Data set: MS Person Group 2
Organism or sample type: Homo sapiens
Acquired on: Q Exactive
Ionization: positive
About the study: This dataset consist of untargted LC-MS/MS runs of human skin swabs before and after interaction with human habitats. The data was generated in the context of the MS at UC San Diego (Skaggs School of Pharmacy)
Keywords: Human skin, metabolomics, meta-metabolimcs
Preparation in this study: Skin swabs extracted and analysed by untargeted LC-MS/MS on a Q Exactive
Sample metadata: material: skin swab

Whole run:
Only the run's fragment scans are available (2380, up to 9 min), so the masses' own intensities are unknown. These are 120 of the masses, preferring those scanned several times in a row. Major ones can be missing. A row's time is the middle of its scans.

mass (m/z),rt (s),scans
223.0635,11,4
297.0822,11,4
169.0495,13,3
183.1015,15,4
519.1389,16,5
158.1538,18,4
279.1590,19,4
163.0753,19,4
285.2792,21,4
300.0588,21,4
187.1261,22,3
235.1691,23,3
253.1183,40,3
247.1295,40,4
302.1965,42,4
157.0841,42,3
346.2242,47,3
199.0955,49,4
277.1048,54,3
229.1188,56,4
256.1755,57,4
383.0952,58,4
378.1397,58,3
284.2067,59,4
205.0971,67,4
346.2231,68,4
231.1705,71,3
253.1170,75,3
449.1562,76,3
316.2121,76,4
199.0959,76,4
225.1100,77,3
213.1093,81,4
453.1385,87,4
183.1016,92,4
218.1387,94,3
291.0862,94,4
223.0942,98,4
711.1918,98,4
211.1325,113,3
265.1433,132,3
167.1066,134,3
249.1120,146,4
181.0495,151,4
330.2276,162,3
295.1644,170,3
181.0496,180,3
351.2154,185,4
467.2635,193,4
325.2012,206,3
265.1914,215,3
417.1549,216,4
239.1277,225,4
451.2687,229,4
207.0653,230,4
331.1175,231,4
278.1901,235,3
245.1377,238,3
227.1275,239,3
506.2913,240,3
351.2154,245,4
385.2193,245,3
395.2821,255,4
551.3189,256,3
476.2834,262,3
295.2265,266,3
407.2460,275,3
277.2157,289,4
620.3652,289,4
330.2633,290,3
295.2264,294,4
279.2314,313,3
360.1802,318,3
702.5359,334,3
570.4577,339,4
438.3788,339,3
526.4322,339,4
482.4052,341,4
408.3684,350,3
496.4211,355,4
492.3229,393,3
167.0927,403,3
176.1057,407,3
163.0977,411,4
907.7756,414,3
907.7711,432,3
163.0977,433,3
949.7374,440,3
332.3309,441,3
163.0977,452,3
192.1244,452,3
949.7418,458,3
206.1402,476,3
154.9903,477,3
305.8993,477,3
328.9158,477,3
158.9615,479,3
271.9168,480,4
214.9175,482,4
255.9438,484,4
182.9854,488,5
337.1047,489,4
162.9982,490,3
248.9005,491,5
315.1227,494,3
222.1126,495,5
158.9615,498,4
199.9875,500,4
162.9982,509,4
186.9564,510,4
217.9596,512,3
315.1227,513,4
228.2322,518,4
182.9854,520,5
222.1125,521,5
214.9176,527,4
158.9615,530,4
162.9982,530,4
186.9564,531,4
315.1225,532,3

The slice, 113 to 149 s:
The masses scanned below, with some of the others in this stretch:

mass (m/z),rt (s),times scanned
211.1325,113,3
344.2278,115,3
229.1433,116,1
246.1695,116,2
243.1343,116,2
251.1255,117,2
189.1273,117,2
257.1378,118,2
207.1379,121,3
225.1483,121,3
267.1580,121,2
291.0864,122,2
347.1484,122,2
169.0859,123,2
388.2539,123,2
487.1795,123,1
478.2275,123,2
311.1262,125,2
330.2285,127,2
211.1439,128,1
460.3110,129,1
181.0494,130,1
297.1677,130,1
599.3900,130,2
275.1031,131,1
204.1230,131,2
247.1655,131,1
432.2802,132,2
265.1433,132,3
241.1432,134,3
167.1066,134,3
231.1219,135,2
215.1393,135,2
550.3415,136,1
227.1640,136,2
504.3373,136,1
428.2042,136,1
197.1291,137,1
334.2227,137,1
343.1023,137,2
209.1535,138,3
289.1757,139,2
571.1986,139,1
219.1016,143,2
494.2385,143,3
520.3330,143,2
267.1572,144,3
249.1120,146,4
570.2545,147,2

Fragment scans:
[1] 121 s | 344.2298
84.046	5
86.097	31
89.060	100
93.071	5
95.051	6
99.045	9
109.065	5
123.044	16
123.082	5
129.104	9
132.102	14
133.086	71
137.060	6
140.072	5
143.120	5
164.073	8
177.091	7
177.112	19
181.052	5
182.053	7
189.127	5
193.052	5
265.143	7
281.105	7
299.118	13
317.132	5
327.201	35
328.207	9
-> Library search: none. No formula scored well. By mass alone: 133.086 C6H13O3+, 132.102 C6H14NO2+, 123.044 C7H7O2+, 109.065 C7H9O+, 99.045 C5H7O2+, 89.060 C4H9O2+, 86.097 C5H12N+.

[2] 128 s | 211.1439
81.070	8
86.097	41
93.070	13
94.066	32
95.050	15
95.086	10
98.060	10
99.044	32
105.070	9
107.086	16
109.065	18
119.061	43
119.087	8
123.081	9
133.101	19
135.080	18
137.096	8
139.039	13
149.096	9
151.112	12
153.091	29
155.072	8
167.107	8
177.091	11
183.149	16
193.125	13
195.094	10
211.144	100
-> Ion formula probably C11H19N2O2+. Confidence 0.60.
Annotated peaks: m/z 81.070 C6H9+; m/z 86.097 C5H12N+; m/z 93.070 C7H9+; m/z 94.066 C6H8N+; m/z 95.050 C6H7O+; m/z 95.086 C7H11+; m/z 98.060 C5H8NO+; m/z 99.044 C5H7O2+; m/z 105.070 C8H9+; m/z 107.086 C8H11+; m/z 109.065 C7H9O+; m/z 133.101 C10H13+; m/z 135.080 C9H11O+; m/z 137.096 C9H13O+; m/z 149.096 C10H13O+; m/z 151.112 C10H15O+; m/z 153.091 C9H13O2+; m/z 167.107 C10H15O2+; m/z 183.149 C10H19N2O+; m/z 211.144 C11H19N2O2+ (precursor)

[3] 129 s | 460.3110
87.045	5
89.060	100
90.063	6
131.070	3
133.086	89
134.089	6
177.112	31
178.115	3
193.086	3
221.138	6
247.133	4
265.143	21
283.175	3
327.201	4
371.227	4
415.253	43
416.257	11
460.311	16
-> Tentatively PEG-10EO, CCOCCOCCOCCOCCOCCOCCOCCOCCOCCO (C20H42O10, [M+NH4]+). Confidence 0.54. Likely class: Organooxygen compounds.
Chance of each structure for C20H42O10 [M+NH4]+: PEG-10EO, CCOCCOCCOCCOCCOCCOCCOCCOCCOCCO, p=0.54; something else, p=0.46
Annotated peaks: m/z 87.045 C4H7O2+; m/z 89.060 C4H9O2+; m/z 133.086 C6H13O3+; m/z 177.112 C8H17O4+; m/z 221.138 C10H21O5+; m/z 247.133 C15H19O3+; m/z 415.253 C18H39O10+; m/z 460.311 C20H46NO10+ (precursor)

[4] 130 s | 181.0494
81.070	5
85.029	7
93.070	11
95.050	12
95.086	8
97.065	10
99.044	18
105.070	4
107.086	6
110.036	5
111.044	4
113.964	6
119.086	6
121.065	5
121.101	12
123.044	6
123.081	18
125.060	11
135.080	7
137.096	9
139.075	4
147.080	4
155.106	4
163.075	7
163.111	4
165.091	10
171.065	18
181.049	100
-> Ion formula C9H9O4+; adduct and structure open.

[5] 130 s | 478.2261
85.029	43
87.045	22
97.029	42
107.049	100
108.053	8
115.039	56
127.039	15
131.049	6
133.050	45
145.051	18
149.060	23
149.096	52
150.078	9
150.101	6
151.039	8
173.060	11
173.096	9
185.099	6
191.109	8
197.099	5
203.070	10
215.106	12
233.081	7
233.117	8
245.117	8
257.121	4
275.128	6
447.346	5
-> [M+NH4]+ of C21H32O11; a weak lead is CC(CCc1ccc(O)cc1)OC1OC(COC2OCC(O)(CO)C2O)C(O)C(O)C1O or something close to it. Confidence 0.63. Likely class: Fatty Acyls.
Annotated peaks: m/z 85.029 C4H5O2+; m/z 87.045 C4H7O2+; m/z 97.029 C5H5O2+; m/z 107.049 C7H7O+; m/z 115.039 C5H7O3+; m/z 127.039 C6H7O3+; m/z 131.049 C9H7O+; m/z 133.050 C5H9O4+; m/z 149.060 C9H9O2+; m/z 149.096 C10H13O+; m/z 151.039 C8H7O3+; m/z 173.060 C11H9O2+; m/z 173.096 C12H13O+; m/z 203.070 C12H11O3+; m/z 215.106 C14H15O2+; m/z 233.081 C13H13O4+; m/z 233.117 C14H17O3+; m/z 245.117 C15H17O3+

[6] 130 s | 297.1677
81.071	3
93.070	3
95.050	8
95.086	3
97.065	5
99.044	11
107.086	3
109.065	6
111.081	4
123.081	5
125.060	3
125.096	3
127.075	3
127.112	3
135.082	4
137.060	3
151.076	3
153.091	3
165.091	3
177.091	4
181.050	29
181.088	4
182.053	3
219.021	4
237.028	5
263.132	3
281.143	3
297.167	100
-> Ion formula probably C14H26NaO5+. Confidence 0.68.
Annotated peaks: m/z 93.070 C7H9+; m/z 95.050 C6H7O+; m/z 95.086 C7H11+; m/z 97.065 C6H9O+; m/z 99.044 C5H7O2+; m/z 107.086 C8H11+; m/z 109.065 C7H9O+; m/z 111.081 C7H11O+; m/z 125.060 C7H9O2+; m/z 127.075 C7H11O2+; m/z 127.112 C8H15O+; m/z 137.060 C8H9O2+; m/z 151.076 C9H11O2+; m/z 153.091 C9H13O2+; m/z 177.091 C11H13O2+; m/z 297.167 C14H26NaO5+ (precursor)

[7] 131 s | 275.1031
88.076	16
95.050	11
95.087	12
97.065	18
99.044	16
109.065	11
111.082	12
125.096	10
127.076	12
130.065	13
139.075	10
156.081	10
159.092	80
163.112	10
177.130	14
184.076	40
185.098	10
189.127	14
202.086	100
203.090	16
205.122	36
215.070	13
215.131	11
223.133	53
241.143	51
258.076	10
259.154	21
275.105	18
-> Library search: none. No formula scored well. By mass alone: 159.092 C10H11N2+, 156.081 C11H10N+, 130.065 C9H8N+, 127.076 C7H11O2+, 109.065 C7H9O+, 99.044 C5H7O2+, 97.065 C6H9O+, 95.050 C6H7O+, 88.076 C4H10NO+.

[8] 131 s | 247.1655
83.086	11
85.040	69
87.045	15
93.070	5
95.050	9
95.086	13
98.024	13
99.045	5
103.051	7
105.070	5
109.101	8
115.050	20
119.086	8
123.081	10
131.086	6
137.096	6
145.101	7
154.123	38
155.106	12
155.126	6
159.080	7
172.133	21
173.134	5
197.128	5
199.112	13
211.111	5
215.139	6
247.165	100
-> Ion formula probably C11H23N2O4+. The call may need more than this one scan. Confidence 0.67.
Annotated peaks: m/z 83.086 C6H11+; m/z 85.040 C3H5N2O+; m/z 93.070 C7H9+; m/z 95.050 C6H7O+; m/z 95.086 C7H11+; m/z 98.024 C4H4NO2+; m/z 99.045 C5H7O2+; m/z 103.051 C3H7N2O2+; m/z 105.070 C8H9+; m/z 109.101 C8H13+; m/z 115.050 C4H7N2O2+; m/z 119.086 C9H11+; m/z 131.086 C10H11+; m/z 137.096 C9H13O+; m/z 154.123 C9H16NO+; m/z 155.106 C9H15O2+; m/z 172.133 C9H18NO2+; m/z 197.128 C10H17N2O2+; m/z 215.139 C10H19N2O3+; m/z 247.165 C11H23N2O4+ (precursor)

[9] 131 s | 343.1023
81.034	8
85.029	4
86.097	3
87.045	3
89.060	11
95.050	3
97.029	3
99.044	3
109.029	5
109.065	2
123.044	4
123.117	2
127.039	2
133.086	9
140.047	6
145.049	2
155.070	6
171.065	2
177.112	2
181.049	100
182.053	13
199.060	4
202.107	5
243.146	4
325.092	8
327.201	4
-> [M+H-H2O]+ of C15H20O10; a weak lead is COc1cc(C(=O)OCC2OC(O)C(O)C(O)C2O)cc(OC)c1O or something close to it. Confidence 0.51.
Chance of each structure for C15H20O10 [M+H-H2O]+: COc1cc(C(=O)OCC2OC(O)C(O)C(O)C2O)cc(OC)c1O, p=0.38; Benzoic acid + 1O, 2MeO, O-Hex, COc1cc(C(=O)OC2OC(CO)C(O)C(O)C2O)cc(OC)c1O, p=0.09; something else, p=0.53
Annotated peaks: m/z 81.034 C5H5O+; m/z 89.060 C4H9O2+; m/z 109.029 C6H5O2+; m/z 133.086 C6H13O3+; m/z 155.070 C8H11O3+; m/z 181.049 C9H9O4+; m/z 199.060 C9H11O5+; m/z 325.092 C15H17O8+

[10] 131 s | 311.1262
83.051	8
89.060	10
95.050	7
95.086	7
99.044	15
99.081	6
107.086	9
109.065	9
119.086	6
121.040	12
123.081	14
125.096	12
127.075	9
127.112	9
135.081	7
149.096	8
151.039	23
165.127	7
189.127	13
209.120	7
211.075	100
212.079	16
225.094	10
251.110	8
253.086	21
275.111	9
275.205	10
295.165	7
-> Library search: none. Candidate ion formulas, none certain: C19H19O4+ 0.10. By mass alone: 149.096 C10H13O+, 135.081 C9H11O+, 127.112 C8H15O+, 127.075 C7H11O2+, 119.086 C9H11+, 109.065 C7H9O+, 107.086 C8H11+, 99.081 C6H11O+, 99.044 C5H7O2+, 95.086 C7H11+, 95.050 C6H7O+, 89.060 C4H9O2+.

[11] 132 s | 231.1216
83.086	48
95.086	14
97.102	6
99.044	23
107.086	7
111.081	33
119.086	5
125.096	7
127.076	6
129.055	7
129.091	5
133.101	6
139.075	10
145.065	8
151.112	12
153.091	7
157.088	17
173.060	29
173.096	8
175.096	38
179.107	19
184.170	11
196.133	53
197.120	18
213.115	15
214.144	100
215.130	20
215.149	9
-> Ion formula probably C11H19O5+. This scan alone may not settle the call. Some main peaks are unassigned, so the spectrum may be mixed.

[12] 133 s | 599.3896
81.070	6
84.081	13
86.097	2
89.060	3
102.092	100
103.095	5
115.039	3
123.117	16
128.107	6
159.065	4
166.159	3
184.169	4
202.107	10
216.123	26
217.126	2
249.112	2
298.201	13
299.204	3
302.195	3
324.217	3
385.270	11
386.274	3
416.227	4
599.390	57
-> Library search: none. Candidate ion formulas, none certain: C31H55N2O9+ 0.41. By mass alone: 128.107 C7H14NO+, 123.117 C9H15+, 102.092 C5H12NO+, 84.081 C5H10N+, 81.070 C6H9+.

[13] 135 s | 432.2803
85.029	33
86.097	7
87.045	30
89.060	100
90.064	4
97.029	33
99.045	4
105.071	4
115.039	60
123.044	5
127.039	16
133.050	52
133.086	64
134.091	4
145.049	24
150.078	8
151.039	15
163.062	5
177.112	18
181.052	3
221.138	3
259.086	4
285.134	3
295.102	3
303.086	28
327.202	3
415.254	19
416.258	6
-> Tentatively Nonaethylene glycol, OCCOCCOCCOCCOCCOCCOCCOCCOCCO (C18H38O10, [M+NH4]+). Confidence 0.69. Likely class: Organooxygen compounds.
Chance of each structure for C18H38O10 [M+NH4]+: Nonaethylene glycol, OCCOCCOCCOCCOCCOCCOCCOCCOCCO, p=0.69; something else, p=0.31
Annotated peaks: m/z 85.029 C4H5O2+; m/z 87.045 C4H7O2+; m/z 89.060 C4H9O2+; m/z 97.029 C5H5O2+; m/z 115.039 C5H7O3+; m/z 123.044 C7H7O2+; m/z 127.039 C6H7O3+; m/z 133.050 C5H9O4+; m/z 133.086 C6H13O3+; m/z 145.049 C6H9O4+; m/z 151.039 C8H7O3+; m/z 177.112 C8H17O4+; m/z 415.254 C18H39O10+

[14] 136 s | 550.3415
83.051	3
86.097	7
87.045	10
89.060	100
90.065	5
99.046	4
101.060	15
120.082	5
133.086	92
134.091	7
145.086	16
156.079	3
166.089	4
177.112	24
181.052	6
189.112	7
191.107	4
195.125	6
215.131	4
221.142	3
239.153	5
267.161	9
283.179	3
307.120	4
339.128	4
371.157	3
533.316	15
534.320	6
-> [M+NH4]+ of C23H48O13; a weak lead is OCCOCCOCCOCC(COCCOCCO)(COCCOCCO)COCCOCCO or something close to it. Confidence 0.51.
Annotated peaks: m/z 87.045 C4H7O2+; m/z 89.060 C4H9O2+; m/z 101.060 C5H9O2+; m/z 133.086 C6H13O3+; m/z 145.086 C7H13O3+; m/z 177.112 C8H17O4+; m/z 189.112 C9H17O4+; m/z 533.316 C23H49O13+

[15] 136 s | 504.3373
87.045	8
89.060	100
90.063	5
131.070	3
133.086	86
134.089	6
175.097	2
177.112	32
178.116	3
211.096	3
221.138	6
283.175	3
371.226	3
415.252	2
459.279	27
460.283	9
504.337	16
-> Tentatively CCOCCOCCOCCOCCOCCOCCOCCOCCOCCOCCO (C22H46O11, [M+NH4]+). Confidence 0.64. Likely class: Organooxygen compounds.
Chance of each structure for C22H46O11 [M+NH4]+: CCOCCOCCOCCOCCOCCOCCOCCOCCOCCOCCO, p=0.64; OCCOCCOCCOCCOCCCCOCCOCCOCCOCCOCCO, p=0.03; something else, p=0.33
Annotated peaks: m/z 87.045 C4H7O2+; m/z 89.060 C4H9O2+; m/z 133.086 C6H13O3+; m/z 177.112 C8H17O4+; m/z 221.138 C10H21O5+; m/z 459.279 C20H43O11+; m/z 504.337 C22H50NO11+ (precursor)

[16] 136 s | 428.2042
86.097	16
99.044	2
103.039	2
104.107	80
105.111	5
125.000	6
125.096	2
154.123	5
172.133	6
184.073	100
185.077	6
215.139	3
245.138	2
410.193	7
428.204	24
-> Likely the lipid LPC 9:1;O2 (C17H34NO9P, [M+H]+). Confidence 0.77.
Annotated peaks: m/z 86.097 C5H12N+; m/z 104.107 C5H14NO+; m/z 125.000 C2H6O4P+; m/z 154.123 C9H16NO+; m/z 172.133 C9H18NO2+; m/z 184.073 C5H15NO4P+; m/z 410.193 C17H33NO8P+; m/z 428.204 C17H35NO9P+ (precursor)

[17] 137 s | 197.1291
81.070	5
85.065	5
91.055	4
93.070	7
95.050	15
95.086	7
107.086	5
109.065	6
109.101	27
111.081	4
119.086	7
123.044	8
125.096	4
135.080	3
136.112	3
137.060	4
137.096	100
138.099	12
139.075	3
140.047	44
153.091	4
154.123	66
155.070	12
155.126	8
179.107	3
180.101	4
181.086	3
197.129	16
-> Ion C10H17N2O2+, likely [M+H]+ of C10H16N2O2; structure open. Confidence 0.72.
Annotated peaks: m/z 81.070 C6H9+; m/z 85.065 C5H9O+; m/z 91.055 C7H7+; m/z 93.070 C7H9+; m/z 95.050 C6H7O+; m/z 95.086 C7H11+; m/z 107.086 C8H11+; m/z 109.065 C7H9O+; m/z 109.101 C8H13+; m/z 119.086 C9H11+; m/z 123.044 C7H7O2+; m/z 137.096 C9H13O+; m/z 153.091 C9H13O2+; m/z 154.123 C9H16NO+; m/z 197.129 C10H17N2O2+ (precursor)

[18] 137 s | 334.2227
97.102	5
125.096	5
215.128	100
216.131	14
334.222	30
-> Ion formula C16H32NO6+; adduct and structure open. This scan alone may not settle the call. Confidence 0.91.
Annotated peaks: m/z 97.102 C7H13+; m/z 215.128 C11H19O4+; m/z 334.222 C16H32NO6+ (precursor)

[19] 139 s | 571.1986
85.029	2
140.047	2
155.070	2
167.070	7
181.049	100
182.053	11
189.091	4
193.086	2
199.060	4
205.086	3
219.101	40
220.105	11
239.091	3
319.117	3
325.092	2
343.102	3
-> Ion C26H35O14+, likely [M+H]+ of C26H34O14; structure open. Confidence 0.87.
Annotated peaks: m/z 167.070 C9H11O3+; m/z 181.049 C9H9O4+; m/z 189.091 C12H13O2+; m/z 199.060 C9H11O5+; m/z 219.101 C13H15O3+

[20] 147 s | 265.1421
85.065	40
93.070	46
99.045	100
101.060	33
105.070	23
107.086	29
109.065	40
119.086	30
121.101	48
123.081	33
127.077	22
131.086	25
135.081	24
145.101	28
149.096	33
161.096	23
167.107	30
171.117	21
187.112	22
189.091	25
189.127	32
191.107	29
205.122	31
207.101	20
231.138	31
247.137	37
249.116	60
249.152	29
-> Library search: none. No formula scored well. Precursor loses C2H4O2 to 205.122. By mass alone: 171.117 C13H15+, 149.096 C10H13O+, 145.101 C11H13+, 135.081 C9H11O+, 131.086 C10H11+, 121.101 C9H13+, 119.086 C9H11+, 109.065 C7H9O+, 107.086 C8H11+, 105.070 C8H9+, 101.060 C5H9O2+, 99.045 C5H7O2+, 93.070 C7H9+, 85.065 C5H9O+.

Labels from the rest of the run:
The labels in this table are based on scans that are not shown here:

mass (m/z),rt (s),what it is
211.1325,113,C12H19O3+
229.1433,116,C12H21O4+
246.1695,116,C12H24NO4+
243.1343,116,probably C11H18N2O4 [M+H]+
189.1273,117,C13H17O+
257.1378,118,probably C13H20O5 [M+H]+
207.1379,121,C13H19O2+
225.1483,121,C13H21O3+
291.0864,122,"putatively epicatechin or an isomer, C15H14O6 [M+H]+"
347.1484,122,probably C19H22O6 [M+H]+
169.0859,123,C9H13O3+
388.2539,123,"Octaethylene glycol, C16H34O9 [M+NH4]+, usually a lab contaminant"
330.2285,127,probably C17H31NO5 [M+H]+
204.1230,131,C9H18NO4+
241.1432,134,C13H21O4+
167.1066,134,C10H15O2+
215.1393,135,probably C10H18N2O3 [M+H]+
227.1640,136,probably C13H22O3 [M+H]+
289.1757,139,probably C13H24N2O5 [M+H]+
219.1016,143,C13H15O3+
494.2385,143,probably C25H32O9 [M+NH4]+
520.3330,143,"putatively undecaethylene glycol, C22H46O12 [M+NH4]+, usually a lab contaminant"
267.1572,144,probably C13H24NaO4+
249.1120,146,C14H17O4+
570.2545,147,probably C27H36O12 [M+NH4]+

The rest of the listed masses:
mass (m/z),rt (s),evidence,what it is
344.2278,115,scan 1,unlabelled
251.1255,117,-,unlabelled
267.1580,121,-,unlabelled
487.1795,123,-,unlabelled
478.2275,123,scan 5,"tentatively CC(CCc1ccc(O)cc1)OC1OC(COC2OCC(O)(CO)C2O)C(O)C(O)C1O or an isomer, C21H32O11 [M+NH4]+"
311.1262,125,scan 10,unlabelled
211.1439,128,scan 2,tentatively C11H19N2O2+
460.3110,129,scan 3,"tentatively PEG-10EO, C20H42O10 [M+NH4]+, usually a lab contaminant"
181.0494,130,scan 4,probably C9H9O4+
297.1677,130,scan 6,tentatively C14H26NaO5+
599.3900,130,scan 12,unlabelled
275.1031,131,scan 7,unlabelled
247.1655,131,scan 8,tentatively C11H23N2O4+
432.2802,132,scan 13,"tentatively Nonaethylene glycol, C18H38O10 [M+NH4]+, usually a lab contaminant"
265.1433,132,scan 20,unlabelled
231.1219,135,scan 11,tentatively C11H19O5+ (the spectrum may be mixed)
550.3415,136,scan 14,"tentatively OCCOCCOCCOCC(COCCOCCO)(COCCOCCO)COCCOCCO or an isomer, C23H48O13 [M+NH4]+, usually a lab contaminant"
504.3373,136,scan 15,"tentatively CCOCCOCCOCCOCCOCCOCCOCCOCCOCCOCCO, C22H46O11 [M+NH4]+, usually a lab contaminant"
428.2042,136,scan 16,"likely LPC 9:1;O2, C17H34NO9P [M+H]+"
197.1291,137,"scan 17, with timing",probably [M+H-H2O]+ of the molecule that gives 215.1393 (C10H18N2O3)
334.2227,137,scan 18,probably C16H32NO6+
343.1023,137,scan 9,"tentatively COc1cc(C(=O)OCC2OC(O)C(O)C(O)C2O)cc(OC)c1O or an isomer, C15H20O10 [M+H-H2O]+"
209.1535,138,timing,probably [M+H-H2O]+ of the molecule that gives 227.1640 (C13H22O3)
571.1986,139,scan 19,probably C26H34O14 [M+H]+

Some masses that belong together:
- At 135 s, 2 masses probably come from one molecule, C10H18N2O3: 215.1393 [M+H]+ and 197.1291 [M+H-H2O]+.
- At 136 s, 2 masses probably come from one molecule, C13H22O3: 227.1640 [M+H]+ and 209.1535 [M+H-H2O]+.